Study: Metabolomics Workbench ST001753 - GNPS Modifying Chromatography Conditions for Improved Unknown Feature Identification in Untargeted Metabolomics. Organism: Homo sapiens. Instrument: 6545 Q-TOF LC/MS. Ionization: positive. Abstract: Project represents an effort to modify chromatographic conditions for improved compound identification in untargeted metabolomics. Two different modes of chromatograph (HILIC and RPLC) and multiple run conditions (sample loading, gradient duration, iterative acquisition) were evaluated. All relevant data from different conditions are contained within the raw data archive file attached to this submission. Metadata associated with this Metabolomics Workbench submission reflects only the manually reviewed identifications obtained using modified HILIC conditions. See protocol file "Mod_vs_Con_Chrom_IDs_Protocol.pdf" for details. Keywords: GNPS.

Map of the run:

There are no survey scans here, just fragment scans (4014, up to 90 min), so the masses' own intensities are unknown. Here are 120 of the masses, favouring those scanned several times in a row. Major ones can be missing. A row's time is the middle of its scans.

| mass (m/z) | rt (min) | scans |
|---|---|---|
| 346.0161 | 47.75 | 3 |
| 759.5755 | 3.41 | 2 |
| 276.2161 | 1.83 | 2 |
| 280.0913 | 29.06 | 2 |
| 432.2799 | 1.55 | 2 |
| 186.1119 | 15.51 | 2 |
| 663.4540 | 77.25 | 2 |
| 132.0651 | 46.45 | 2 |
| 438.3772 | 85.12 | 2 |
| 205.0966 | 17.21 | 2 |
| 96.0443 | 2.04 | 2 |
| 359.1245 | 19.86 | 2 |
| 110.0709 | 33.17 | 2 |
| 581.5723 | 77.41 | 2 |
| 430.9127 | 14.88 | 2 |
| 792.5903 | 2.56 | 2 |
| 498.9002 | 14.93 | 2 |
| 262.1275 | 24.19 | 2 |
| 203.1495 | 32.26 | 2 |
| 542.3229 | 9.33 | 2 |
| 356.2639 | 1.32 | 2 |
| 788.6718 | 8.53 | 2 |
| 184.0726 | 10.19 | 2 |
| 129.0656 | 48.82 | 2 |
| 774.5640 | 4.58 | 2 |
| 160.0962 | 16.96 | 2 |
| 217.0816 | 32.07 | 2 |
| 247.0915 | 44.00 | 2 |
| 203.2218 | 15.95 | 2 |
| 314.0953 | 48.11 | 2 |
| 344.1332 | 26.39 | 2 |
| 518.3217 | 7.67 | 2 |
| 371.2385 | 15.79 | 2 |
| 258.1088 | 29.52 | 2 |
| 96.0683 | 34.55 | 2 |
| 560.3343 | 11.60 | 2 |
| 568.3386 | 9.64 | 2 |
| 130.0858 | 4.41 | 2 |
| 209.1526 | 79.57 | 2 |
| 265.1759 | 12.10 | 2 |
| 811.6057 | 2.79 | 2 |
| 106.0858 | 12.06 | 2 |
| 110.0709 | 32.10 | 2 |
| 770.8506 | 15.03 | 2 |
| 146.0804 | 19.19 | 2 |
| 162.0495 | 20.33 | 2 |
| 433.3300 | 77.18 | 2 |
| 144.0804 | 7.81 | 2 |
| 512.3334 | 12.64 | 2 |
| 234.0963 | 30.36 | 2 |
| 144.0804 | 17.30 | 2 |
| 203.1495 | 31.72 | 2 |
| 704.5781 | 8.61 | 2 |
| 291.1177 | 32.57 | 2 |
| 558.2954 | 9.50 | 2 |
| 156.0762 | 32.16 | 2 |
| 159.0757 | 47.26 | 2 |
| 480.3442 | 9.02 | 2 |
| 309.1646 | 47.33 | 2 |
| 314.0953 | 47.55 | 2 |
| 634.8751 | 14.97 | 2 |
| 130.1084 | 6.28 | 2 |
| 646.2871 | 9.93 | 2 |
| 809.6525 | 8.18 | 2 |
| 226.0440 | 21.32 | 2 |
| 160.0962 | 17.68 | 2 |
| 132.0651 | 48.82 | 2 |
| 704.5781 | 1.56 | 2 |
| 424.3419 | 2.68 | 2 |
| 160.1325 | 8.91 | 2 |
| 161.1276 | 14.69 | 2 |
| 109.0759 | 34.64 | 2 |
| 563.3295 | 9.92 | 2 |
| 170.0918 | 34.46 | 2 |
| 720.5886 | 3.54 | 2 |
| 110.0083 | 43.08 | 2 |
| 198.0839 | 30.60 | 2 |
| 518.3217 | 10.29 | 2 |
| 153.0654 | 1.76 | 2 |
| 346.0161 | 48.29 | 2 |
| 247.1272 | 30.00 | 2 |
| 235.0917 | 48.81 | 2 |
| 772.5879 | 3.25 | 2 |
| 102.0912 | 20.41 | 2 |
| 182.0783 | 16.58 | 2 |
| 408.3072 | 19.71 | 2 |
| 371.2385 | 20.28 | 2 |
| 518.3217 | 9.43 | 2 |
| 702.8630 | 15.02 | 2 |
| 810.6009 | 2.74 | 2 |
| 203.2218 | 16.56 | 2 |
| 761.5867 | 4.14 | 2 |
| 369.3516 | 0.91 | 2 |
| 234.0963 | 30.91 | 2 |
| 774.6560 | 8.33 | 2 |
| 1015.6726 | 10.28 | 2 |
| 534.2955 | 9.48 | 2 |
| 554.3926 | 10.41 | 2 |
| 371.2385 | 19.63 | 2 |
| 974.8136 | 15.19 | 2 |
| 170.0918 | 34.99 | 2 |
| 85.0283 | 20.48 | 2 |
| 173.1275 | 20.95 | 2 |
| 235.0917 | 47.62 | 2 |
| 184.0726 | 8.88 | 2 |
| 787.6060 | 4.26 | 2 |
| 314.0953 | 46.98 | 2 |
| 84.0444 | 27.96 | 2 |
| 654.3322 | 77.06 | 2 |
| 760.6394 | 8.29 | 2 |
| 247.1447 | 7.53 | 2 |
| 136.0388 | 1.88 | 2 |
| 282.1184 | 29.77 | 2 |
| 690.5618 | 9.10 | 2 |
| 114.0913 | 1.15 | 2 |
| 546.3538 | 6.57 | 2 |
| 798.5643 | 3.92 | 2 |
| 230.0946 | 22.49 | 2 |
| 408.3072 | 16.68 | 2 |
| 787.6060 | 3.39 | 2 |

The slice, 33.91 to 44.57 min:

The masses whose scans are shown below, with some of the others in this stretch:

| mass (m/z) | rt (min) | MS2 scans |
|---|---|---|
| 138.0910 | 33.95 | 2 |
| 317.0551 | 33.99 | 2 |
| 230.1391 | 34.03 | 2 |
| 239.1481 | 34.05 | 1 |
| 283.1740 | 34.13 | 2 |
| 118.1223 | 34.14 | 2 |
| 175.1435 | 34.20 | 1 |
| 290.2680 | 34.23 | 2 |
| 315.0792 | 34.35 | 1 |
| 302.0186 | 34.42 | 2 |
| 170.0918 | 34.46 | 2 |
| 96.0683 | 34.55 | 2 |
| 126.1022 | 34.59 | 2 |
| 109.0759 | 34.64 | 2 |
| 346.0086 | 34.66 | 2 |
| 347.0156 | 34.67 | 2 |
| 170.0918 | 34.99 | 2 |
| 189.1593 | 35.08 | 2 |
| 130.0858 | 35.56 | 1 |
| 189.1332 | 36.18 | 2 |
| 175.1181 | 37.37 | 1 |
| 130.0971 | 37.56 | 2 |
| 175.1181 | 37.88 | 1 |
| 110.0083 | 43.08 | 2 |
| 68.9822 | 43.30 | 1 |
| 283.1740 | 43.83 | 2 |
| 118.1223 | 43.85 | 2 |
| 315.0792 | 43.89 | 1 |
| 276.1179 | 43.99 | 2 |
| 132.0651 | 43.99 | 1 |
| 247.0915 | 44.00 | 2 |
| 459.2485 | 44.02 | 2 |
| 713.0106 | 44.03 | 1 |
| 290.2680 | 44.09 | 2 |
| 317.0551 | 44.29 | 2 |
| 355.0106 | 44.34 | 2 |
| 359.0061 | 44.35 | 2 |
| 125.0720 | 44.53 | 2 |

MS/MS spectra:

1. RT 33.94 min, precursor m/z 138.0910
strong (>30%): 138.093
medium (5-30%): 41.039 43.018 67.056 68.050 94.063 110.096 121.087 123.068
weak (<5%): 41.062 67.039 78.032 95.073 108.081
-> Precursor loses CO to 110.096. Fragments with one fitting formula: 110.096 C7H12N+, 108.081 C7H10N+, 68.050 C4H6N+, 43.018 C2H3O+, 41.039 C3H5+.

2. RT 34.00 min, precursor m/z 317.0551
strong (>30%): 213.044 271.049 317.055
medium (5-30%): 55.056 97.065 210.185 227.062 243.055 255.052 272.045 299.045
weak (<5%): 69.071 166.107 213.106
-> Candidate ion formulas, none certain: C10H13N4O6S+, score 0.16. Precursor loses H2O to 299.045, CH2O2 to 271.049.

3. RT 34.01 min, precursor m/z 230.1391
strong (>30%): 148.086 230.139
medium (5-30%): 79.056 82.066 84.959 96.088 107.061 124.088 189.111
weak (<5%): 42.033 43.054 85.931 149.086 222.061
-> Tentative composition C12H16N5+. The call may need more than this one scan. Confidence 0.79.
Peak assignments:
  42.033 C2H4N+ (C10H12N4 lost)
  43.054 C3H7+ (C9H9N5 lost)
  82.066 C5H8N+ (C7H8N4 lost)
  107.061 C6H7N2+ (C6H9N3 lost)
  148.086 C8H10N3+ (C4H6N2 lost)
  230.139 C12H16N5+ precursor

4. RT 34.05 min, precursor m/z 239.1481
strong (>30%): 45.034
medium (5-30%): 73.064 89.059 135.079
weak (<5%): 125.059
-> Ion C10H23O6+, likely [M+H]+ of C10H22O6; structure open. Confidence 0.92. Class: Organooxygen compounds.
Peak assignments:
  45.034 C2H5O+ (C8H18O5 lost)
  73.064 C4H9O+ (C6H14O5 lost)
  89.059 C4H9O2+ (C6H14O4 lost)

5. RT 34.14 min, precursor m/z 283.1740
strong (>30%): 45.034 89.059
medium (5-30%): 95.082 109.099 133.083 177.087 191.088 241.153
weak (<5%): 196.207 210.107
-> Candidate ion formulas, none certain: C12H27O7+, score 0.43. Fragments with one fitting formula: 89.059 C4H9O2+, 45.034 C2H5O+. Commonly read as 89.059 (polyethylene glycol unit), though other structures fit.

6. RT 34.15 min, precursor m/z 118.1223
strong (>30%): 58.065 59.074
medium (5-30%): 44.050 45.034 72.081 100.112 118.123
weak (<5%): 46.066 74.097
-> [M+H]+ of C6H15NO, probably N,N-Diethylethanolamine, CCN(CC)CCO. Confidence 0.80. Class: Organonitrogen compounds.
Peak assignments:
  44.050 C2H6N+ (C4H10O lost)
  45.034 C2H5O+ (C4H11N lost)
  58.065 C3H8N+ (C3H8O lost)
  72.081 C4H10N+ (C2H6O lost)
  100.112 C6H14N+ (H2O lost)
  118.123 C6H16NO+ precursor
Structure candidates for C6H15NO [M+H]+, most likely first:
  80% N,N-Diethylethanolamine, CCN(CC)CCO
  20% none of these

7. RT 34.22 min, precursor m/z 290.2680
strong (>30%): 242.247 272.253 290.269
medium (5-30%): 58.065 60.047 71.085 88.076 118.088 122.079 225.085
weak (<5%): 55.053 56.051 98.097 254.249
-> Ion C16H36NO3+, likely [M+H]+ of C16H35NO3; structure open. Confidence 0.84.
Peak assignments:
  55.053 C4H7+
  58.065 C3H8N+
  71.085 C5H11+
  88.076 C4H10NO+
  242.247 C15H32NO+ (CH4O2 lost)
  290.269 C16H36NO3+ precursor

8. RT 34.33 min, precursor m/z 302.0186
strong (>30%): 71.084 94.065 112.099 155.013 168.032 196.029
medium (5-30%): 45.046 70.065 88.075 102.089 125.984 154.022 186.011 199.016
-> Fragments with one fitting formula: 94.065 C6H8N+, 88.075 C4H10NO+, 70.065 C4H8N+. Commonly read as 70.065 (proline immonium), though other structures fit.

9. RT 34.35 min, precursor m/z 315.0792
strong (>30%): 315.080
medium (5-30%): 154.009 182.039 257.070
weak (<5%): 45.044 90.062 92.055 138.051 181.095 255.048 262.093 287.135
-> Tentative composition C10H16N2NaO8+. The call may need more than this one scan.

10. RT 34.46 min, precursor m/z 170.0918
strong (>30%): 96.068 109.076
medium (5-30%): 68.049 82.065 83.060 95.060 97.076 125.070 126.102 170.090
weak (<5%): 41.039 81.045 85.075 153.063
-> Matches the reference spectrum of 3-methylhistidine. Formula C7H11N3O2, ion [M+H]+, structure Cn1cncc1CC(N)C(=O)O. Ambiguous: 1-Methyl-L-histidine (Cn1cnc(CC(N)C(=O)O)c1) fits too. Class: Organic acids and derivatives > Carboxylic acids and derivatives.
Peak assignments:
  68.049 C4H6N+ (C3H6N2O2 lost)
  83.060 C4H7N2+ (C3H5NO2 lost)
  95.060 C5H7N2+ (C2H5NO2 lost)
  97.076 C5H9N2+ (C2H3NO2 lost)
  109.076 C6H9N2+ (CH3NO2 lost)
  125.070 C6H9N2O+ (CH3NO lost)
  126.102 C6H12N3+ (CO2 lost)

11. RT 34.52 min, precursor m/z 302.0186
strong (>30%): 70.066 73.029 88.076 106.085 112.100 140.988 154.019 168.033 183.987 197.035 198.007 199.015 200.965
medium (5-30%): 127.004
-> Fragments with one fitting formula: 88.076 C4H10NO+, 73.029 C3H5O2+.

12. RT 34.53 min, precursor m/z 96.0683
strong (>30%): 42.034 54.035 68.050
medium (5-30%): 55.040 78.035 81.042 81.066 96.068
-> Fragments with one fitting formula: 68.050 C4H6N+, 42.034 C2H4N+.

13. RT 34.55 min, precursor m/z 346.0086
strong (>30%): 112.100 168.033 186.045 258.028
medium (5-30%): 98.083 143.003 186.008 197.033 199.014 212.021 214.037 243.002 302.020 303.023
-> Precursor loses CO2 to 302.020.

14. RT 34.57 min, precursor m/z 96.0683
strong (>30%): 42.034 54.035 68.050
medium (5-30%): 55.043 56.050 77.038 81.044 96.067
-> Fragments with one fitting formula: 81.044 C4H5N2+, 56.050 C3H6N+, 42.034 C2H4N+.

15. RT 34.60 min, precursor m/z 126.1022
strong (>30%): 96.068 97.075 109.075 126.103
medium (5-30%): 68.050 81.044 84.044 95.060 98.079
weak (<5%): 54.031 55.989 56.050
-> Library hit: 3-methylhistamine; C6H11N3; [M+H]+; Cn1cncc1CCN. Belongs to Organoheterocyclic compounds > Azoles.
Peak assignments:
  81.044 C4H5N2+ (C2H7N lost)
  95.060 C5H7N2+ (CH5N lost)
  97.075 C5H9N2+ (CH3N lost)
  109.075 C6H9N2+ (NH3 lost)
  126.103 C6H12N3+ precursor

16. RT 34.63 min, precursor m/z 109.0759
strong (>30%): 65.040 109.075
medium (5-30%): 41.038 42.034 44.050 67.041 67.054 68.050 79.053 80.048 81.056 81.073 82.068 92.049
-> Comes out with scan 15, and the two masses fit one molecule, C6H11N3, as [M+H]+ there and [M+H-NH3]+ here. That would make the ion C6H9N2+.
Peak assignments:
  41.038 C3H5+ (C3H4N2 lost)
  42.034 C2H4N+ (C4H5N lost)
  44.050 C2H6N+ (C4H3N lost)
  67.054 C5H7+ (CH2N2 lost)
  68.050 C4H6N+ (C2H3N lost)
  92.049 C6H6N+ (NH3 lost)
  109.075 C6H9N2+ precursor

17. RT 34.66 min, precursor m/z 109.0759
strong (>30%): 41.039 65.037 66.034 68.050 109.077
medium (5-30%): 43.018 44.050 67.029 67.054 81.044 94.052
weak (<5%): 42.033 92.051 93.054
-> Elutes with scan 15, and together they fit one molecule, C6H11N3, as [M+H]+ there and [M+H-NH3]+ here. So this ion is probably C6H9N2+.
Peak assignments:
  41.039 C3H5+ (C3H4N2 lost)
  42.033 C2H4N+ (C4H5N lost)
  44.050 C2H6N+ (C4H3N lost)
  66.034 C4H4N+ (C2H5N lost)
  67.029 C3H3N2+ (C3H6 lost)
  67.054 C5H7+ (CH2N2 lost)
  68.050 C4H6N+ (C2H3N lost)
  81.044 C4H5N2+ (C2H4 lost)
  94.052 C5H6N2+•
  109.077 C6H9N2+ precursor

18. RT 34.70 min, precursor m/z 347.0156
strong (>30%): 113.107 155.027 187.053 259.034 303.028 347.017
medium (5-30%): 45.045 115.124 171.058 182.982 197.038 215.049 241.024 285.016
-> Candidate ion formulas, none certain: C9H14N2NaO7P2+, score 0.08. Fragments with one fitting formula: 115.124 C6H15N2+, 113.107 C6H13N2+.

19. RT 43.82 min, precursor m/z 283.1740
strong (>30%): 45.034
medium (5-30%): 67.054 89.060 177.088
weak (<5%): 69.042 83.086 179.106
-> Tentative composition C12H27O7+. The call may need more than this one scan.

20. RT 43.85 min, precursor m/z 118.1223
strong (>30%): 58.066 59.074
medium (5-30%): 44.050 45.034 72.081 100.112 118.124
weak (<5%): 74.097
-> [M+H]+ of C6H15NO, probably N,N-Diethylethanolamine, CCN(CC)CCO. Confidence 0.80. Class: Organonitrogen compounds.
Peak assignments:
  44.050 C2H6N+ (C4H10O lost)
  45.034 C2H5O+ (C4H11N lost)
  58.066 C3H8N+ (C3H8O lost)
  72.081 C4H10N+ (C2H6O lost)
  100.112 C6H14N+ (H2O lost)
  118.124 C6H16NO+ precursor
Structure candidates for C6H15NO [M+H]+, most likely first:
  80% N,N-Diethylethanolamine, CCN(CC)CCO
  20% none of these

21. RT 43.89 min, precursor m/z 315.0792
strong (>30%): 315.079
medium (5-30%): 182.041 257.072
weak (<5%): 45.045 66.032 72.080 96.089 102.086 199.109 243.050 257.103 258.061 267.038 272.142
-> [M+Na]+ of C10H16N2O8, probably EDTA, O=C(O)CN(CCN(CC(=O)O)CC(=O)O)CC(=O)O. Confidence 0.79. Class: Carboxylic acids and derivatives.
Peak assignments:
  66.032 C2H5NNa+
  72.080 C4H10N+
  182.041 C6H9NNaO4+ (C4H7NO4 lost)
  243.050 C10H11O7+
  258.061 C10H12NO7+
  315.079 C10H16N2NaO8+ precursor
Structure candidates for C10H16N2O8 [M+Na]+, most likely first:
  79% EDTA, O=C(O)CN(CCN(CC(=O)O)CC(=O)O)CC(=O)O
  21% none of these

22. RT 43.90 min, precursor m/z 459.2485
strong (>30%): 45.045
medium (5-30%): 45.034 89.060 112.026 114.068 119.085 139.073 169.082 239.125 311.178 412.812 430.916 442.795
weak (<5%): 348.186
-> Candidate ion formulas, none certain: C25H35N2O6+, score 0.20. Fragments with one fitting formula: 119.085 C9H11+, 89.060 C4H9O2+, 45.034 C2H5O+.

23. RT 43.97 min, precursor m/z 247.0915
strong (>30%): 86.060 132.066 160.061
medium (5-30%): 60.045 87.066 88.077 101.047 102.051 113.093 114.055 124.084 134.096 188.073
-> Ion C9H15N2O6+, likely [M+H]+ of C9H14N2O6; structure open. Confidence 0.72. Class: Carboxylic acids and derivatives.
Peak assignments:
  60.045 C2H6NO+ (C7H9NO5 lost)
  86.060 C4H8NO+ (C5H7NO5 lost)
  114.055 C5H8NO2+ (C4H7NO4 lost)
  132.066 C5H10NO3+ (C4H5NO3 lost)
  160.061 C6H10NO4+ (C3H5NO2 lost)
Structure candidates, most likely first:
  17% O=C(O)CN(CO)CCN(CC(=O)O)CC(=O)O as [M+H-H2O]+
  11% O=C(O)CN(CCN1COC(=O)C1)CC(=O)O as [M+H]+ (in silico)
  4% C=[N+](CCN(CC(=O)O)CC(=O)O)CC(=O)O as [M]+
  68% none of these

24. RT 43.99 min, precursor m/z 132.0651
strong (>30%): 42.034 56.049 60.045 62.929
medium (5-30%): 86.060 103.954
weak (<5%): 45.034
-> Ion C5H10NO3+, likely [M+H]+ of C5H9NO3; structure open. Confidence 0.89.
Peak assignments:
  42.034 C2H4N+ (C3H6O3 lost)
  56.049 C3H6N+ (C2H4O3 lost)
  60.045 C2H6NO+ (C3H4O2 lost)
  86.060 C4H8NO+ (CH2O2 lost)

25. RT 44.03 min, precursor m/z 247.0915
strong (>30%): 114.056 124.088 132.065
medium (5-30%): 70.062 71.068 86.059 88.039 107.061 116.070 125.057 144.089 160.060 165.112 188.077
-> Ion C9H15N2O6+, likely [M+H]+ of C9H14N2O6; structure open. Confidence 0.72. Class: Carboxylic acids and derivatives.
Peak assignments:
  86.059 C4H8NO+ (C5H7NO5 lost)
  88.039 C3H6NO2+ (C6H9NO4 lost)
  107.061 C6H7N2+ (C3H8O6 lost)
  116.070 C5H10NO2+ (C4H5NO4 lost)
  132.065 C5H10NO3+ (C4H5NO3 lost)
  160.060 C6H10NO4+ (C3H5NO2 lost)
Structure candidates, most likely first:
  17% O=C(O)CN(CO)CCN(CC(=O)O)CC(=O)O as [M+H-H2O]+
  11% O=C(O)CN(CCN1COC(=O)C1)CC(=O)O as [M+H]+ (in silico)
  4% C=[N+](CCN(CC(=O)O)CC(=O)O)CC(=O)O as [M]+
  68% none of these

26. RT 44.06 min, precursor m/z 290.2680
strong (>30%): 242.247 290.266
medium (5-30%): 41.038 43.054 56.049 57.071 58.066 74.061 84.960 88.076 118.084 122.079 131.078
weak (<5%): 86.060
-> Fragments with one fitting formula: 88.076 C4H10NO+, 86.060 C4H8NO+, 57.071 C4H9+, 56.049 C3H6N+, 43.054 C3H7+, 41.038 C3H5+.

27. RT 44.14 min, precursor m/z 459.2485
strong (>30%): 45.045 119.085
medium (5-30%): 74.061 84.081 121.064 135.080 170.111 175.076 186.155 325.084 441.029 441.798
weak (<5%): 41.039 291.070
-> Candidate ion formulas, none certain: C25H35N2O6+, score 0.16. Fragments with one fitting formula: 135.080 C9H11O+, 119.085 C9H11+, 84.081 C5H10N+, 74.061 C3H8NO+.

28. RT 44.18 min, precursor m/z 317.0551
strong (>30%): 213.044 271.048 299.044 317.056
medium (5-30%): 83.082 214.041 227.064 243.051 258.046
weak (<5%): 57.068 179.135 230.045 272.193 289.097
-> Candidate ion formulas, none certain: C15H10FN2O5+, score 0.68; C10H13N4O6S+, score 0.12. If right, neutral C15H9FN2O5, [M+H]+. Precursor loses H2O to 299.044.

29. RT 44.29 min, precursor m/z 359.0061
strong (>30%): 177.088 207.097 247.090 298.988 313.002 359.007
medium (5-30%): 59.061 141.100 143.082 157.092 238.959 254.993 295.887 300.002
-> Precursor loses CH2O2 to 313.002.

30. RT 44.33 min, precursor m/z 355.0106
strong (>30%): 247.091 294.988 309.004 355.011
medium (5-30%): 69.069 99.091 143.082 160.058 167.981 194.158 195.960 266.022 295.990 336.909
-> Precursor loses CH2O2 to 309.004. Fragments with one fitting formula: 99.091 C5H11N2+, 69.069 C5H9+.

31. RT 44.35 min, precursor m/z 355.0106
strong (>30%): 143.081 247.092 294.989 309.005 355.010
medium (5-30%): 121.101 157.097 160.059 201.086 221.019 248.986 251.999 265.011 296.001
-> Precursor loses CH2O2 to 309.005, C2H4O2 to 294.989. Fragments with one fitting formula: 143.081 C6H11N2O2+, 121.101 C9H13+.

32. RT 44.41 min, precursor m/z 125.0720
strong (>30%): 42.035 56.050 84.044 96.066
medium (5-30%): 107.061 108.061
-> Precursor loses H2O to 107.061. Fragments with one fitting formula: 84.044 C4H6NO+, 56.050 C3H6N+. Commonly read as 84.044 (glutamate or glutamine fragment), though other structures fit.

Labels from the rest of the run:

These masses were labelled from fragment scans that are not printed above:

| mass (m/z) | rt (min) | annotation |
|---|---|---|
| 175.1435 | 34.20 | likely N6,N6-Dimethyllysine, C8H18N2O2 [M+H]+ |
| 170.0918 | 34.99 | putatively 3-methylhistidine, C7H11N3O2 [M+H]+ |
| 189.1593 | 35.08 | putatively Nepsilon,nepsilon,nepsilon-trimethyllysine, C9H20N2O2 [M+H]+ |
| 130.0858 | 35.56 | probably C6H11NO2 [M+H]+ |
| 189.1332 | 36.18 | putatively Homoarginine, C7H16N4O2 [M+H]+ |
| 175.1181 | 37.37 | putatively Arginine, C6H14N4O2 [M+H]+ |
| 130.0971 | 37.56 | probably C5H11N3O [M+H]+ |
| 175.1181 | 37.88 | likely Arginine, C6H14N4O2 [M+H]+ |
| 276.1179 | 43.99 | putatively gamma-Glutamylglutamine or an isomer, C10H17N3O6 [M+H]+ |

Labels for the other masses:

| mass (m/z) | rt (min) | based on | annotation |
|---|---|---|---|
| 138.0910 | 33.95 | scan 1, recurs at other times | unassigned (perhaps background, or a peak's tail) |
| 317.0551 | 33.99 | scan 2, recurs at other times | unassigned (perhaps background, or a peak's tail) |
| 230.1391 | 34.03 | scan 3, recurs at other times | tentatively C12H16N5+ (perhaps background, or a peak's tail) |
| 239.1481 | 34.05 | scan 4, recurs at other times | probably C10H22O6 [M+H]+ (perhaps background, or a peak's tail) |
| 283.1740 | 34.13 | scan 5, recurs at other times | unassigned (perhaps background, or a peak's tail) |
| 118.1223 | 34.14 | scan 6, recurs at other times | likely N,N-Diethylethanolamine, C6H15NO [M+H]+, usually a lab contaminant (perhaps background, or a peak's tail) |
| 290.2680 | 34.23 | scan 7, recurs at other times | probably C16H35NO3 [M+H]+ (perhaps background, or a peak's tail) |
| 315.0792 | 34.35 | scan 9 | tentatively C10H16N2NaO8+ |
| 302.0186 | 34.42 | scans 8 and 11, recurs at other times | unassigned (perhaps background, or a peak's tail) |
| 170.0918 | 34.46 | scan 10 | putatively 3-methylhistidine or an isomer, C7H11N3O2 [M+H]+ |
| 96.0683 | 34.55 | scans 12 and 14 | unassigned |
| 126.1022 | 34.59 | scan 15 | putatively 3-methylhistamine, C6H11N3 [M+H]+ |
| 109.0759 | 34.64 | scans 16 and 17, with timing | probably [M+H-NH3]+ of the molecule that gives 126.1022 (putatively 3-methylhistamine) |
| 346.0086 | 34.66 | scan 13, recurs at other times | unassigned (perhaps background, or a peak's tail) |
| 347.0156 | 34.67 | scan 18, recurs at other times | unassigned (perhaps background, or a peak's tail) |
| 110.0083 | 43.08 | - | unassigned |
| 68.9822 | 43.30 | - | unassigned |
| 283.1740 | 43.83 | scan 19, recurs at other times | tentatively C12H27O7+ (perhaps background, or a peak's tail) |
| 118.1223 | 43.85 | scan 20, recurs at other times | likely N,N-Diethylethanolamine, C6H15NO [M+H]+, usually a lab contaminant (perhaps background, or a peak's tail) |
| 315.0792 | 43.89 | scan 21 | likely EDTA, C10H16N2O8 [M+Na]+, usually a lab contaminant |
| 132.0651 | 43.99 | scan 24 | probably C5H9NO3 [M+H]+ |
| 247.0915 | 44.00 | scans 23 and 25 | probably C9H14N2O6 [M+H]+ |
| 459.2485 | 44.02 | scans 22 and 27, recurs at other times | unassigned (perhaps background, or a peak's tail) |
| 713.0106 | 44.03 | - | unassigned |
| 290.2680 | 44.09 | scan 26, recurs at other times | unassigned (perhaps background, or a peak's tail) |
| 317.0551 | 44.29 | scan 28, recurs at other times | unassigned (perhaps background, or a peak's tail) |
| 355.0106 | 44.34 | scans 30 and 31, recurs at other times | unassigned (perhaps background, or a peak's tail) |
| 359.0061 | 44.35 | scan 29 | unassigned |
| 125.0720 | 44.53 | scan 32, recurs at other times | unassigned (perhaps background, or a peak's tail) |

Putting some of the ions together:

- At 34.59 min, 2 masses probably come from one molecule, putatively 3-methylhistamine (C6H11N3): 126.1022 [M+H]+ and 109.0759 [M+H-NH3]+.